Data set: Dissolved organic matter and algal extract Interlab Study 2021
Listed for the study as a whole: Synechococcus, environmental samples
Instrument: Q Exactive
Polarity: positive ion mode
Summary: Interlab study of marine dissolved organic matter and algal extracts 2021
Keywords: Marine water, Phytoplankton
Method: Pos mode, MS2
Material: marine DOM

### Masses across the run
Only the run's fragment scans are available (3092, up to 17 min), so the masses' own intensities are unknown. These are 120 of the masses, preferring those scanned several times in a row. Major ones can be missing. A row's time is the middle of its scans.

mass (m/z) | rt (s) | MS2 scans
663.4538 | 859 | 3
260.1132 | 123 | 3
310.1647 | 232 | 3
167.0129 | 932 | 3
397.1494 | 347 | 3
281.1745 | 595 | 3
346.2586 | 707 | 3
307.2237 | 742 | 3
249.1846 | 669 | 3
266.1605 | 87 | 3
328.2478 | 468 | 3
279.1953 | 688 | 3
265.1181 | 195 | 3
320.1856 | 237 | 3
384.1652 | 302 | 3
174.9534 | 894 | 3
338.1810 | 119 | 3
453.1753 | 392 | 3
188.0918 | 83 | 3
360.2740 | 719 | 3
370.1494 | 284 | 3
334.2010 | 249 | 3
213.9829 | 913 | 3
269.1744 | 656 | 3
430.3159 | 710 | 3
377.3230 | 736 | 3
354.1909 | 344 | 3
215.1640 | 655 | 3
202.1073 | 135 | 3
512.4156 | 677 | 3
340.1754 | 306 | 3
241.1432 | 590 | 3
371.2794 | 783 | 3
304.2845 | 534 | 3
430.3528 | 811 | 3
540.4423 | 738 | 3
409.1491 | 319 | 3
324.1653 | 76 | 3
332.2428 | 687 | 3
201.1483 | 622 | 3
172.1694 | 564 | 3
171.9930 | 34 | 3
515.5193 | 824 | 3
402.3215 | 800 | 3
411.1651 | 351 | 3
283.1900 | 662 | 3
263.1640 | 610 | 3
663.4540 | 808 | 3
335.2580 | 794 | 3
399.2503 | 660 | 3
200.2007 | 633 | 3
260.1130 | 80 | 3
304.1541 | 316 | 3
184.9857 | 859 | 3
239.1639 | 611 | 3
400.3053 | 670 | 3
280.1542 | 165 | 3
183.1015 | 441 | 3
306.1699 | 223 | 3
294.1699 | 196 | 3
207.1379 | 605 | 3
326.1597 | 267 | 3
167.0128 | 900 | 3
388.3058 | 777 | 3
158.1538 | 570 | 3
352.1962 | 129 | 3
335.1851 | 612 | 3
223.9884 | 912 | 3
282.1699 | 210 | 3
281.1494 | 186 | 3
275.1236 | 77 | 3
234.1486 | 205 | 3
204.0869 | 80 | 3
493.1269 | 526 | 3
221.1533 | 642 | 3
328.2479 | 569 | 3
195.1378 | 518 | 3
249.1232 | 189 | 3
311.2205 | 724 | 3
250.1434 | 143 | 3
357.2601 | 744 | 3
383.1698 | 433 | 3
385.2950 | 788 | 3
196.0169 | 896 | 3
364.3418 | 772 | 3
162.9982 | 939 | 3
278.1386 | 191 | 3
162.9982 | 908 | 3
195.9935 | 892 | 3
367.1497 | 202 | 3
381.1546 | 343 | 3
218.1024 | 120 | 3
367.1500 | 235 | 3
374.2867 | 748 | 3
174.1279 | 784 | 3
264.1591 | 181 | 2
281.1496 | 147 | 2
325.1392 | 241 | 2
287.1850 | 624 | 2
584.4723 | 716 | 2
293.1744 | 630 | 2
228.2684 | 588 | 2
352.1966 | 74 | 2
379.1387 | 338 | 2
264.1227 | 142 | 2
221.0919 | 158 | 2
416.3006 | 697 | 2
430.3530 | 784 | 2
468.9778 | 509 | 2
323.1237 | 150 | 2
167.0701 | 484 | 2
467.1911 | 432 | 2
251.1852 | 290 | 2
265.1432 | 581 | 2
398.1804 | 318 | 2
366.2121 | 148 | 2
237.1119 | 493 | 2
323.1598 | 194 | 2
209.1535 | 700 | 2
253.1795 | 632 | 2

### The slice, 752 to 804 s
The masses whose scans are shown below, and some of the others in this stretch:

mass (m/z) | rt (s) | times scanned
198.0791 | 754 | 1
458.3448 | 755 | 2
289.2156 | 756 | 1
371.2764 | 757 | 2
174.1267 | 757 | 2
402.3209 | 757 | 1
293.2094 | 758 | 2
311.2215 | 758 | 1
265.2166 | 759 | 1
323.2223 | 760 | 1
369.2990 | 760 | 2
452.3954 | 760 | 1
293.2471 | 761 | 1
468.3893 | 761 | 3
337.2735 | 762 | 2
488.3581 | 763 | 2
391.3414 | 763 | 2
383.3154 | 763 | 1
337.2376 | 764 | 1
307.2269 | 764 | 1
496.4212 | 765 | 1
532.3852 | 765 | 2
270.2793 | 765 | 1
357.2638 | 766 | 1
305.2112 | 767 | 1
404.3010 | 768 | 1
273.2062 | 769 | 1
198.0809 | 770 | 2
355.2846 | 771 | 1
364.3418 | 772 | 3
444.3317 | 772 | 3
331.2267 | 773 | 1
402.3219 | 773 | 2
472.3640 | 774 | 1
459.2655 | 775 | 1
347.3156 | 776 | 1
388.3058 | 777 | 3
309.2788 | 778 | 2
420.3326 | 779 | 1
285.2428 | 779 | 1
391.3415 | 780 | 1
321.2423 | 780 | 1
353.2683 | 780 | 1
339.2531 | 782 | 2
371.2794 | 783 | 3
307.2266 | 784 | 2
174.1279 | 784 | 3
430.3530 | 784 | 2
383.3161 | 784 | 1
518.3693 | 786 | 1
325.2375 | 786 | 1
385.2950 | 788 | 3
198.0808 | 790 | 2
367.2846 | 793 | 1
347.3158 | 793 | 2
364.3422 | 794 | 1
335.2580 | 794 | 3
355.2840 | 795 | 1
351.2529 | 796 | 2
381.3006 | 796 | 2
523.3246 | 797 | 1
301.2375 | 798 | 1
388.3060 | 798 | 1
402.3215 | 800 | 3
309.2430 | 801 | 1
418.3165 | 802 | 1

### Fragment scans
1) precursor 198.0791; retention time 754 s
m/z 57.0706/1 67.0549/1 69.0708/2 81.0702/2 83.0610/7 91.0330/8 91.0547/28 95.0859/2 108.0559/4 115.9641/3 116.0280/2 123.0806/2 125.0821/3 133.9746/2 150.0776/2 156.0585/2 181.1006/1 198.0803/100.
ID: Low-mass fragments fit 125.0821 C5H9N4+, 108.0559 C5H6N3+, 95.0859 C7H11+, 91.0547 C7H7+, 83.0610 C4H7N2+, 81.0702 C6H9+, 69.0708 C5H9+, 57.0706 C4H9+. Possible markers: 91.0547 (benzyl or tropylium). Ranked ion formulas (unconfirmed): C9H13ClN3+, score 0.34.

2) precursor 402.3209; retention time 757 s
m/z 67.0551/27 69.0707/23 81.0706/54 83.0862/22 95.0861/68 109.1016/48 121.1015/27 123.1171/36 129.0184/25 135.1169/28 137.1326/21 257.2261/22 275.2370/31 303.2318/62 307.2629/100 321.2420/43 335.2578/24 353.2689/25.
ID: C22H44NO5+; most likely C22H40O5 as [M+NH4]+. No structure assigned. Confidence 0.95.
Assigned peaks:
353.2689: C21H37O4+
137.1326: C10H17+
135.1169: C10H15+
129.0184: C5H5O4+
123.1171: C9H15+
109.1016: C8H13+
95.0861: C7H11+
83.0862: C6H11+
81.0706: C6H9+
69.0707: C5H9+
67.0551: C5H7+

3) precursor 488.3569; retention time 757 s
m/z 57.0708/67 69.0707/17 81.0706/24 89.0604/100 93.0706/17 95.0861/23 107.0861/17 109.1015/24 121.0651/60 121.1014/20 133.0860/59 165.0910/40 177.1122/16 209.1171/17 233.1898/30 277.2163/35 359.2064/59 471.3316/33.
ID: Likely CC(C)(C)CC(C)(C)c1ccc(OCCOCCOCCOCCOCCOCCO)cc1 (C26H46O7, [M+NH4]+). Confidence 0.74. Likely class: Benzene and substituted derivatives.
Assigned peaks:
165.0910: C10H13O2+
121.0651: C8H9O+
109.1015: C8H13+
107.0861: C8H11+
95.0861: C7H11+
93.0706: C7H9+
81.0706: C6H9+
69.0707: C5H9+
57.0708: C4H9+ from *C(C)(C)C
Possible structures for C26H46O7 [M+NH4]+ (probability):
CC(C)(C)CC(C)(C)c1ccc(OCCOCCOCCOCCOCCOCCO)cc1 0.74
other 0.26

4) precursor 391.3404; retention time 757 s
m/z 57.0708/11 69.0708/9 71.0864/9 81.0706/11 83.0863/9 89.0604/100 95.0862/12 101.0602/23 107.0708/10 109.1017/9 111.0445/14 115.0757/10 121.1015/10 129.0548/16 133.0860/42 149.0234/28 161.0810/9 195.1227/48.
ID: C22H47O5+; most likely C22H46O5 as [M+H]+. No structure assigned. Confidence 0.79.
Assigned peaks:
195.1227: C8H19O5+
161.0810: C7H13O4+
129.0548: C6H9O3+
115.0757: C6H11O2+
111.0445: C6H7O2+
109.1017: C8H13+
107.0708: C4H11O3+
101.0602: C5H9O2+
95.0862: C7H11+
83.0863: C6H11+
81.0706: C6H9+
71.0864: C5H11+
69.0708: C5H9+
57.0708: C4H9+
Possible structures for C22H46O5 [M+H]+ (probability):
2-[2-[2-(2-tetradecoxyethoxy)ethoxy]ethoxy]ethanol, CCCCCCCCCCCCCCOCCOCCOCCOCCO 0.49
other 0.51

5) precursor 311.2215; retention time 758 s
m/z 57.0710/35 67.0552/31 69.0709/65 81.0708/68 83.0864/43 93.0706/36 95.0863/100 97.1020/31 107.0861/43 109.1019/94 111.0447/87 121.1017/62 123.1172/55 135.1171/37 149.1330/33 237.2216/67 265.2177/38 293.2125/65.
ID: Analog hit: FA 18:1;O2 | [M+H-H2O]+ | delta +13.9793 | +O -H2. 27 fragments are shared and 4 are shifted. That gives C18H31O4+. The link is tentative.
Assigned peaks:
293.2125: C18H29O3+
149.1330: C11H17+
135.1171: C10H15+
123.1172: C9H15+
111.0447: C6H7O2+
109.1019: C8H13+
107.0861: C8H11+
97.1020: C7H13+
95.0863: C7H11+
93.0706: C7H9+
83.0864: C6H11+
81.0708: C6H9+
69.0709: C5H9+
67.0552: C5H7+
57.0710: C4H9+

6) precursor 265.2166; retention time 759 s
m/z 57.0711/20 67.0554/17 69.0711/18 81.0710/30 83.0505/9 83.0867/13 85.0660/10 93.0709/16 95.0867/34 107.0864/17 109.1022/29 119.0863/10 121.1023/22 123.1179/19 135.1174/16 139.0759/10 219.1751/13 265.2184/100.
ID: The ion is C17H29O2+. Confidence 1.00.
Assigned peaks:
265.2184: C17H29O2+ precursor
219.1751: C15H23O+
139.0759: C8H11O2+
135.1174: C10H15+
123.1179: C9H15+
119.0863: C9H11+
109.1022: C8H13+
107.0864: C8H11+
95.0867: C7H11+
93.0709: C7H9+
85.0660: C5H9O+
83.0867: C6H11+
83.0505: C5H7O+
81.0710: C6H9+
69.0711: C5H9+
67.0554: C5H7+
57.0711: C4H9+

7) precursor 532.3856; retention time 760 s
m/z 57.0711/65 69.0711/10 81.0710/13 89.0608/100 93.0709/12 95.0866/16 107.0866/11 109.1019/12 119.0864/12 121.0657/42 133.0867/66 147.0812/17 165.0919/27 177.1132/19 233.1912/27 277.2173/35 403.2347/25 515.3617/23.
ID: [M+NH4]+ of C28H50O8; a weak lead is CC(C)(C)CC(C)(C)c1ccc(OCCOCCOCCOCCOCCOCCOCCO)cc1 or something close to it. Confidence 0.52. Likely class: Benzene and substituted derivatives.
Assigned peaks:
515.3617: C28H51O8+
403.2347: C20H35O8+
277.2173: C18H29O2+
233.1912: C16H25O+
165.0919: C10H13O2+
147.0812: C10H11O+
121.0657: C8H9O+
119.0864: C9H11+
109.1019: C8H13+
107.0866: C8H11+
95.0866: C7H11+
93.0709: C7H9+
81.0710: C6H9+
69.0711: C5H9+
57.0711: C4H9+
Possible structures for C28H50O8 [M+NH4]+ (probability):
CC(C)(C)CC(C)(C)c1ccc(OCCOCCOCCOCCOCCOCCOCCO)cc1 0.43
other 0.57

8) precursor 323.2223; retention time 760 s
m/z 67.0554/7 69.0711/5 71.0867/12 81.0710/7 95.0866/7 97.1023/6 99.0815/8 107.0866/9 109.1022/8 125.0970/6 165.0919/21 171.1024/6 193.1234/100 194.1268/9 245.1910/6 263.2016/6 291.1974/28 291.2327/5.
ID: C19H31O4+; most likely C19H30O4 as [M+H]+. No structure assigned. Confidence 0.94.
Assigned peaks:
291.1974: C18H27O3+
263.2016: C17H27O2+
245.1910: C17H25O+
193.1234: C12H17O2+
171.1024: C9H15O3+
165.0919: C10H13O2+
125.0970: C8H13O+
109.1022: C8H13+
107.0866: C8H11+
99.0815: C6H11O+
97.1023: C7H13+
95.0866: C7H11+
81.0710: C6H9+
71.0867: C5H11+
69.0711: C5H9+
67.0554: C5H7+

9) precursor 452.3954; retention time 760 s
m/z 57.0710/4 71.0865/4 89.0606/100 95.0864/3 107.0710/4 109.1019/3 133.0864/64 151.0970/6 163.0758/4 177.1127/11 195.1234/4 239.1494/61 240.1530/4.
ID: [M+NH4]+ of C24H50O6; probably CCCCCCCCCCCCCCOCCOCCOCCOCCOCCO or a near isomer. Confidence 0.74.
Assigned peaks:
239.1494: C10H23O6+
151.0970: C6H15O4+
107.0710: C4H11O3+

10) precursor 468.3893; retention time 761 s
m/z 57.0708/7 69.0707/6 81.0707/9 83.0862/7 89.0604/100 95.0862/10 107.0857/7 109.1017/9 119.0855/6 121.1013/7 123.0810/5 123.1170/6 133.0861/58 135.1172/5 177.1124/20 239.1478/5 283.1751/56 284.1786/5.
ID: C24H54NO7+; most likely C24H50O7 as [M+NH4]+. No structure assigned. Confidence 0.79.
Assigned peaks:
135.1172: C10H15+
123.1170: C9H15+
119.0855: C9H11+
109.1017: C8H13+
107.0857: C8H11+
95.0862: C7H11+
83.0862: C6H11+
81.0707: C6H9+
69.0707: C5H9+
57.0708: C4H9+
Possible structures for C24H50O7 [M+NH4]+ (probability):
Hexaethylene glycol monododecyl ether, CCCCCCCCCCCCOCCOCCOCCOCCOCCOCCO 0.38
CCCCCCCCCCC(C)OCCOCCOCCOCCOCCOCCO (in silico) 0.05
other 0.57

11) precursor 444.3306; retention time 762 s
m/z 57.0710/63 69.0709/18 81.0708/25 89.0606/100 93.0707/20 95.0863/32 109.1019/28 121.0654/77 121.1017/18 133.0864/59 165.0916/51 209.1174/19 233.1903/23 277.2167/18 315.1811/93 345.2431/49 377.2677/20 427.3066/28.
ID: [M+NH4]+ of C24H42O6; a weak lead is CC(C)(C)CC(C)(C)c1ccc(OCCOCCOCCOCCOCCO)cc1 or something close to it. Confidence 0.52.
Assigned peaks:
427.3066: C24H43O6+
345.2431: C22H33O3+
315.1811: C16H27O6+
233.1903: C16H25O+
209.1174: C12H17O3+
165.0916: C10H13O2+
121.0654: C8H9O+
109.1019: C8H13+
95.0863: C7H11+
93.0707: C7H9+
81.0708: C6H9+
69.0709: C5H9+
57.0710: C4H9+
Possible structures for C24H42O6 [M+NH4]+ (probability):
CC(C)(C)CC(C)(C)c1ccc(OCCOCCOCCOCCOCCO)cc1 0.40
other 0.60

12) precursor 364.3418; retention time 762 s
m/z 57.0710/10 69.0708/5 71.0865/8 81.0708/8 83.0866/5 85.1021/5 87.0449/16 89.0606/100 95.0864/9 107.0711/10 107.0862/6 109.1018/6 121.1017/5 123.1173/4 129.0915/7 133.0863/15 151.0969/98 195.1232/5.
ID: C20H46NO4+; most likely C20H42O4 as [M+NH4]+. No structure assigned. Confidence 0.70.
Assigned peaks:
151.0969: C6H15O4+
129.0915: C7H13O2+
123.1173: C9H15+
109.1018: C8H13+
107.0862: C8H11+
107.0711: C4H11O3+
95.0864: C7H11+
87.0449: C4H7O2+
85.1021: C6H13+
83.0866: C6H11+
81.0708: C6H9+
71.0865: C5H11+
69.0708: C5H9+
57.0710: C4H9+
Possible structures for C20H42O4 [M+NH4]+ (probability):
2-[2-(2-tetradecoxyethoxy)ethoxy]ethanol, CCCCCCCCCCCCCCOCCOCCOCCO 0.44
2-[2-(2-tetradecan-2-yloxyethoxy)ethoxy]ethanol, CCCCCCCCCCCCC(C)OCCOCCOCCO 0.06
other 0.50

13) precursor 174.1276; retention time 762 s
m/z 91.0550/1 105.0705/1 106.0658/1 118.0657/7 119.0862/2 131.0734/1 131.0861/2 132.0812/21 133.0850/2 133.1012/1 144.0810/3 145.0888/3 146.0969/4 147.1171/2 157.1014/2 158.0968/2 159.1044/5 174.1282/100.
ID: C12H15N, [M+H]+: 2,2,4-Trimethyl-1,2-dihydroquinoline or an isomer (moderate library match). CC1=CC(C)(C)Nc2ccccc21. Compound class: Quinolines and derivatives.
Assigned peaks:
174.1282: C12H16N+ precursor
159.1044: C11H13N+•
158.0968: C11H12N+
144.0810: C10H10N+
132.0812: C9H10N+
118.0657: C8H8N+

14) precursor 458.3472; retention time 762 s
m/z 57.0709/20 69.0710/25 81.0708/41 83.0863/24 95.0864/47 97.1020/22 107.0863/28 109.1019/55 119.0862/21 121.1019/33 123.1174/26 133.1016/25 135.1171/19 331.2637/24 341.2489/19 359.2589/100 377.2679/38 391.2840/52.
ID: C25H48NO6+; most likely C25H44O6 as [M+NH4]+. No structure assigned. Confidence 0.96.
Assigned peaks:
359.2589: C23H35O3+
341.2489: C23H33O2+
331.2637: C22H35O2+
135.1171: C10H15+
123.1174: C9H15+
119.0862: C9H11+
109.1019: C8H13+
107.0863: C8H11+
97.1020: C7H13+
95.0864: C7H11+
83.0863: C6H11+
81.0708: C6H9+
69.0710: C5H9+
57.0709: C4H9+

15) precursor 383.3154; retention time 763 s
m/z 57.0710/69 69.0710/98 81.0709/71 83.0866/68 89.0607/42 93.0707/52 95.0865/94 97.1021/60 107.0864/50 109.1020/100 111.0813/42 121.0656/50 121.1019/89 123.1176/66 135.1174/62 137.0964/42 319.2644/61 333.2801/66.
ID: The ion is C23H43O4+. Confidence 1.00.
Assigned peaks:
333.2801: C22H37O2+
319.2644: C21H35O2+
137.0964: C9H13O+
135.1174: C10H15+
123.1176: C9H15+
121.0656: C8H9O+
111.0813: C7H11O+
109.1020: C8H13+
107.0864: C8H11+
97.1021: C7H13+
95.0865: C7H11+
93.0707: C7H9+
83.0866: C6H11+
81.0709: C6H9+
69.0710: C5H9+
57.0710: C4H9+

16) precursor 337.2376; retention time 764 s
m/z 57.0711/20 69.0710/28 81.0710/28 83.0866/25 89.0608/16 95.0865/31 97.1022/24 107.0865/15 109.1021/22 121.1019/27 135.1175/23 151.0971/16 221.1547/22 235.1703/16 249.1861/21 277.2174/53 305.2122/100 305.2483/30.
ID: The ion is C20H33O4+. Confidence 1.00.
Assigned peaks:
305.2122: C19H29O3+
277.2174: C18H29O2+
249.1861: C16H25O2+
235.1703: C15H23O2+
221.1547: C14H21O2+
151.0971: C6H15O4+
135.1175: C10H15+
109.1021: C8H13+
107.0865: C8H11+
97.1022: C7H13+
95.0865: C7H11+
83.0866: C6H11+
81.0710: C6H9+
69.0710: C5H9+
57.0711: C4H9+

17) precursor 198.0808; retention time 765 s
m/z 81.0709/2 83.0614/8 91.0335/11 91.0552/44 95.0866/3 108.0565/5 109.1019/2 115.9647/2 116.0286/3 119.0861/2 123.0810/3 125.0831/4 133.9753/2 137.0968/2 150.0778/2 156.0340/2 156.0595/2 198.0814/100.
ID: C7H12N5S+; most likely C7H11N5S as [M+H]+. No structure assigned. Confidence 0.89. Likely class: Triazines.
Assigned peaks:
198.0814: C7H12N5S+ precursor
156.0595: C6H10N3S+
125.0831: C5H9N4+
116.0286: C3H6N3S+
108.0565: C5H6N3+
91.0335: C2H7N2S+
83.0614: C4H7N2+
Possible structures for C7H11N5S [M+H]+ (probability):
2-N-cyclopropyl-6-methylsulfanyl-1,3,5-triazine-2,4-diamine, CSc1nc(N)nc(NC2CC2)n1 0.10
6-methylsulfanyl-2-N-prop-2-enyl-1,3,5-triazine-2,4-diamine, C=CCNc1nc(N)nc(SC)n1 0.10
other 0.80

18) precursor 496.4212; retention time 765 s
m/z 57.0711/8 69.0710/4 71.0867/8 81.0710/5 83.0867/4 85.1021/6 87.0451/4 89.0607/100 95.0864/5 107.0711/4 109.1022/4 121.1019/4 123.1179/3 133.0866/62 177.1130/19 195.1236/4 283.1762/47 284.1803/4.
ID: Ion formula probably C26H58NO7+. Confidence 0.67.
Assigned peaks:
283.1762: C12H27O7+
109.1022: C8H13+
107.0711: C4H11O3+
95.0864: C7H11+
85.1021: C6H13+
81.0710: C6H9+
71.0867: C5H11+
57.0711: C4H9+
Possible structures for C26H54O7 [M+NH4]+ (probability):
3,6,9,12,15,18-Hexaoxadotriacontan-1-ol, CCCCCCCCCCCCCCOCCOCCOCCOCCOCCOCCO 0.41
other 0.59

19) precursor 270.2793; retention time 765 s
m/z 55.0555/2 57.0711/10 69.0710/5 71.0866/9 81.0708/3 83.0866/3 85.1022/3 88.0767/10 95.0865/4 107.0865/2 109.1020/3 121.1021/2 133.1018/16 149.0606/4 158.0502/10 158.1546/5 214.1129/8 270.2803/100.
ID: The ion is C17H36NO+. This scan alone may not settle the call. Confidence 0.95.
Assigned peaks:
270.2803: C17H36NO+ precursor
158.1546: C9H20NO+
109.1020: C8H13+
107.0865: C8H11+
95.0865: C7H11+
88.0767: C4H10NO+
85.1022: C6H13+
83.0866: C6H11+
81.0708: C6H9+
71.0866: C5H11+
69.0710: C5H9+
57.0711: C4H9+
55.0555: C4H7+

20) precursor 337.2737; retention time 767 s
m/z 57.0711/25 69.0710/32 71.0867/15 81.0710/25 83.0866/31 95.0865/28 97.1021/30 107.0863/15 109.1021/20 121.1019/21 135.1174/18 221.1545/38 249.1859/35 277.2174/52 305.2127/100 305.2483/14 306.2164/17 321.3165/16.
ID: The ion is C21H37O3+. This ion alone may not settle the call. Confidence 0.98.
Assigned peaks:
305.2483: C20H33O2+
277.2174: C18H29O2+
249.1859: C16H25O2+
221.1545: C14H21O2+
135.1174: C10H15+
109.1021: C8H13+
107.0863: C8H11+
97.1021: C7H13+
95.0865: C7H11+
83.0866: C6H11+
81.0710: C6H9+
71.0867: C5H11+
69.0710: C5H9+
57.0711: C4H9+

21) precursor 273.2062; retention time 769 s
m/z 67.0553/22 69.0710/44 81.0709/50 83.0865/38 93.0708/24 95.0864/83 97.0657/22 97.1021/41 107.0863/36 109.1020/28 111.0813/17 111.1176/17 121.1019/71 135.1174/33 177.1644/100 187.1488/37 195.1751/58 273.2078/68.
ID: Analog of 10-Methoxy-10-oxodecanoic acid (COC(=O)CCCCCCCCC(=O)O); mass difference +56.0626, +C4H8. (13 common, 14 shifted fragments) Likely C15H28O4, observed as [M+H]+. The scaffold is a hypothesis.
Assigned peaks:
273.2078: C15H29O4+ precursor
195.1751: C13H23O+
187.1488: C14H19+
177.1644: C13H21+
135.1174: C10H15+
111.1176: C8H15+
107.0863: C8H11+
97.1021: C7H13+
97.0657: C6H9O+
95.0864: C7H11+
93.0708: C7H9+
83.0865: C6H11+
81.0709: C6H9+
69.0710: C5H9+
67.0553: C5H7+

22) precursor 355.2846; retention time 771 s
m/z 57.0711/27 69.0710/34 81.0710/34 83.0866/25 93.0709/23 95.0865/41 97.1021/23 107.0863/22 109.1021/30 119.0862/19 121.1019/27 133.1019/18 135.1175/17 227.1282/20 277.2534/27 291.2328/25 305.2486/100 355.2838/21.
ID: The ion is C21H39O4+. Confidence 1.00.
Assigned peaks:
355.2838: C21H39O4+ precursor
305.2486: C20H33O2+
291.2328: C19H31O2+
277.2534: C19H33O+
227.1282: C12H19O4+
135.1175: C10H15+
119.0862: C9H11+
109.1021: C8H13+
107.0863: C8H11+
97.1021: C7H13+
95.0865: C7H11+
93.0709: C7H9+
83.0866: C6H11+
81.0710: C6H9+
69.0710: C5H9+
57.0711: C4H9+

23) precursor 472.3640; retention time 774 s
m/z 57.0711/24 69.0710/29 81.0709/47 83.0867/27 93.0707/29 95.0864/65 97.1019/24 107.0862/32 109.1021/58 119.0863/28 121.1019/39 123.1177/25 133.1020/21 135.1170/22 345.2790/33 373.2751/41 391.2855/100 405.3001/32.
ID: C26H50NO6+; most likely C26H46O6 as [M+NH4]+. No structure assigned. Confidence 0.96.
Assigned peaks:
391.2855: C24H39O4+
373.2751: C24H37O3+
345.2790: C23H37O2+
135.1170: C10H15+
123.1177: C9H15+
119.0863: C9H11+
109.1021: C8H13+
107.0862: C8H11+
97.1019: C7H13+
95.0864: C7H11+
93.0707: C7H9+
83.0867: C6H11+
81.0709: C6H9+
69.0710: C5H9+
57.0711: C4H9+

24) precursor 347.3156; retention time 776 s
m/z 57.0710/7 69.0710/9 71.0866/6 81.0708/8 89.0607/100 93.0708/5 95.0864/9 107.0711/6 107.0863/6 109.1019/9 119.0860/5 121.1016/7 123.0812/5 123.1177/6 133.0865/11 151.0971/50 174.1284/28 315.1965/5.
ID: This mass peaks at the same time as that of scan 12, and together they fit one molecule, C20H42O4, as [M+NH4]+ there and [M+H]+ here. [M+H]+ of C20H42O4; a weak lead is 2-[2-(2-tetradecoxyethoxy)ethoxy]ethanol, CCCCCCCCCCCCCCOCCOCCOCCO or something close to it. Confidence 0.66. Likely class: Organooxygen compounds.
Assigned peaks:
151.0971: C6H15O4+
123.1177: C9H15+
119.0860: C9H11+
109.1019: C8H13+
107.0863: C8H11+
107.0711: C4H11O3+
95.0864: C7H11+
93.0708: C7H9+
81.0708: C6H9+
71.0866: C5H11+
69.0710: C5H9+
57.0710: C4H9+

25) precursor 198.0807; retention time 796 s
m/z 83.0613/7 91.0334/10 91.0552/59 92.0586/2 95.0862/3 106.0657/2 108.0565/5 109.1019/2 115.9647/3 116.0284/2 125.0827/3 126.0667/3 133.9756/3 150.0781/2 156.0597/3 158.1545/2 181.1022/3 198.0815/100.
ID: C7H12N5S+; most likely C7H11N5S as [M+H]+. No structure assigned. Confidence 0.88. Likely class: Triazines.
Assigned peaks:
198.0815: C7H12N5S+ precursor
156.0597: C6H10N3S+
150.0781: C6H8N5+
125.0827: C5H9N4+
116.0284: C3H6N3S+
108.0565: C5H6N3+
91.0334: C2H7N2S+
83.0613: C4H7N2+
Possible structures for C7H11N5S [M+H]+ (probability):
2-N-cyclopropyl-6-methylsulfanyl-1,3,5-triazine-2,4-diamine, CSc1nc(N)nc(NC2CC2)n1 0.10
6-methylsulfanyl-2-N-prop-2-enyl-1,3,5-triazine-2,4-diamine, C=CCNc1nc(N)nc(SC)n1 0.10
other 0.80

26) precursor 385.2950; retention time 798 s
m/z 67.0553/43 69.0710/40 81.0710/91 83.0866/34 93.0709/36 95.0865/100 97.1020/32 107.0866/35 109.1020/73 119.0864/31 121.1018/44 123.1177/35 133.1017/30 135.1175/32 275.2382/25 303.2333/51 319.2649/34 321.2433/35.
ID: C22H41O5+; most likely C22H40O5 as [M+H]+. No structure assigned. Confidence 0.80.
Assigned peaks:
321.2433: C20H33O3+
319.2649: C21H35O2+
303.2333: C20H31O2+
275.2382: C19H31O+
135.1175: C10H15+
123.1177: C9H15+
119.0864: C9H11+
109.1020: C8H13+
107.0866: C8H11+
97.1020: C7H13+
95.0865: C7H11+
93.0709: C7H9+
83.0866: C6H11+
81.0710: C6H9+
69.0710: C5H9+
67.0553: C5H7+

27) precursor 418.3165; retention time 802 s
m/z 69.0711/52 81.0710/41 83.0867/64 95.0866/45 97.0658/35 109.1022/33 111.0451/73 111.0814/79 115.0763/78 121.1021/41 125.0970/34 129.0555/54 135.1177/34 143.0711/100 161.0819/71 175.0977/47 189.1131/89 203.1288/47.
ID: C22H44NO6+; most likely C22H40O6 as [M+NH4]+. No structure assigned. Confidence 0.83.
Assigned peaks:
203.1288: C10H19O4+
189.1131: C9H17O4+
175.0977: C8H15O4+
161.0819: C7H13O4+
143.0711: C7H11O3+
135.1177: C10H15+
129.0555: C6H9O3+
125.0970: C8H13O+
115.0763: C6H11O2+
111.0814: C7H11O+
111.0451: C6H7O2+
109.1022: C8H13+
97.0658: C6H9O+
95.0866: C7H11+
83.0867: C6H11+
81.0710: C6H9+
69.0711: C5H9+

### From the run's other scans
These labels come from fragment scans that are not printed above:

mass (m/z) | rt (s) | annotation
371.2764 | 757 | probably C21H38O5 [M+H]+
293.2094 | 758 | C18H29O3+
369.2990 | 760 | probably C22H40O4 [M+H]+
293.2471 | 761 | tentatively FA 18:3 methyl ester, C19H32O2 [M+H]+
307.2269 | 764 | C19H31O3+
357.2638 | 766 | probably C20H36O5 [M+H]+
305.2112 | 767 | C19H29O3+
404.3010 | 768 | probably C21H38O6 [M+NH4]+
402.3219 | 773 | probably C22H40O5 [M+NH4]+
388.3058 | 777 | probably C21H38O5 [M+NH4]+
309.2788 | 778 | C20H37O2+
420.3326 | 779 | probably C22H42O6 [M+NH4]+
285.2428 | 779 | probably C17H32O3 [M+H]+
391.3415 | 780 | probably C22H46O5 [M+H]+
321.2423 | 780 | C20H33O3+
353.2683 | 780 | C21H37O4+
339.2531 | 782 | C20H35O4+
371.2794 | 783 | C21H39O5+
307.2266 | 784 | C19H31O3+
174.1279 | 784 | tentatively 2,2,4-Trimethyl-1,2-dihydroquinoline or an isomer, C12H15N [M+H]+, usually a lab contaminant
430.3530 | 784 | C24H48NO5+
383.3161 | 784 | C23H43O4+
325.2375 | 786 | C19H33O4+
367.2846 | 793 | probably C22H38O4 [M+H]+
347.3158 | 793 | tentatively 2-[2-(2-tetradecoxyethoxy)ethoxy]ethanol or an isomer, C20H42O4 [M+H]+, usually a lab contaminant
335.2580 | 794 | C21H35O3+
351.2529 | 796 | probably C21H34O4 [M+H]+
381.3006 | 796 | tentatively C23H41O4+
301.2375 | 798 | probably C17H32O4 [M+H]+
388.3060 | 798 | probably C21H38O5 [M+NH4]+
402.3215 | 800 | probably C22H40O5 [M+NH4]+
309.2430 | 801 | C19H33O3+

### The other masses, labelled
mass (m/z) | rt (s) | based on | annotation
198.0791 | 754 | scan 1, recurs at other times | unlabelled (perhaps background, or a peak's tail)
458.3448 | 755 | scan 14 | probably C25H44O6 [M+NH4]+
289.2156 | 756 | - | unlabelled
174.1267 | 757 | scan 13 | tentatively 2,2,4-Trimethyl-1,2-dihydroquinoline or an isomer, C12H15N [M+H]+, usually a lab contaminant
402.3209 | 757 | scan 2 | probably C22H40O5 [M+NH4]+
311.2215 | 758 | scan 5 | C18H31O4+
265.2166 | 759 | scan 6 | C17H29O2+
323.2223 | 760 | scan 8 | probably C19H30O4 [M+H]+
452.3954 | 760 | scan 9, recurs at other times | likely CCCCCCCCCCCCCCOCCOCCOCCOCCOCCO or an isomer, C24H50O6 [M+NH4]+, usually a lab contaminant (perhaps background, or a peak's tail)
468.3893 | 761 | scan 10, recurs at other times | probably C24H50O7 [M+NH4]+ (perhaps background, or a peak's tail)
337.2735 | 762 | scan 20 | probably C21H37O3+
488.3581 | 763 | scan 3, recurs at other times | likely CC(C)(C)CC(C)(C)c1ccc(OCCOCCOCCOCCOCCOCCO)cc1, C26H46O7 [M+NH4]+, usually a lab contaminant (perhaps background, or a peak's tail)
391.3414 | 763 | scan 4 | probably C22H46O5 [M+H]+
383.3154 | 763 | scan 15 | C23H43O4+
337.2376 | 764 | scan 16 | C20H33O4+
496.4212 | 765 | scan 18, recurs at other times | tentatively C26H58NO7+ (perhaps background, or a peak's tail)
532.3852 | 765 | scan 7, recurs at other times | tentatively CC(C)(C)CC(C)(C)c1ccc(OCCOCCOCCOCCOCCOCCOCCO)cc1 or an isomer, C28H50O8 [M+NH4]+, usually a lab contaminant (perhaps background, or a peak's tail)
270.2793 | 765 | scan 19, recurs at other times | probably C17H36NO+ (perhaps background, or a peak's tail)
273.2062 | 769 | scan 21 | probably C15H28O4 [M+H]+
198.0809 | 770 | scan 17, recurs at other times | probably C7H11N5S [M+H]+ (perhaps background, or a peak's tail)
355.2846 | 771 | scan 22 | C21H39O4+
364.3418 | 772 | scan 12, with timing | probably [M+NH4]+ of the molecule that gives 347.3156 (tentatively 2-[2-(2-tetradecoxyethoxy)ethoxy]ethanol or an isomer), usually a lab contaminant
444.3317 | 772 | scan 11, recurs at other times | tentatively CC(C)(C)CC(C)(C)c1ccc(OCCOCCOCCOCCOCCO)cc1 or an isomer, C24H42O6 [M+NH4]+, usually a lab contaminant (perhaps background, or a peak's tail)
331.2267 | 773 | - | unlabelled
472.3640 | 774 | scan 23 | probably C26H46O6 [M+NH4]+
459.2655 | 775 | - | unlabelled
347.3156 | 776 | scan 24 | tentatively 2-[2-(2-tetradecoxyethoxy)ethoxy]ethanol or an isomer, C20H42O4 [M+H]+, usually a lab contaminant
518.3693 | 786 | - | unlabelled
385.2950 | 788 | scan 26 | probably C22H40O5 [M+H]+
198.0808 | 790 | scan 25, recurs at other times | probably C7H11N5S [M+H]+ (perhaps background, or a peak's tail)
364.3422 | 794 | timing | probably [M+NH4]+ of the molecule that gives 347.3158 (tentatively 2-[2-(2-tetradecoxyethoxy)ethoxy]ethanol or an isomer), usually a lab contaminant
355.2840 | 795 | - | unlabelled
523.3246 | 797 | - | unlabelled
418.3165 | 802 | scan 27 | probably C22H40O6 [M+NH4]+

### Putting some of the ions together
- At 776 s, 2 masses probably come from one molecule, tentatively 2-[2-(2-tetradecoxyethoxy)ethoxy]ethanol or an isomer (C20H42O4), usually a lab contaminant: 347.3156 [M+H]+ and 364.3418 [M+NH4]+.
- At 793 s, 2 masses probably come from one molecule, tentatively 2-[2-(2-tetradecoxyethoxy)ethoxy]ethanol or an isomer (C20H42O4), usually a lab contaminant: 347.3158 [M+H]+ and 364.3422 [M+NH4]+.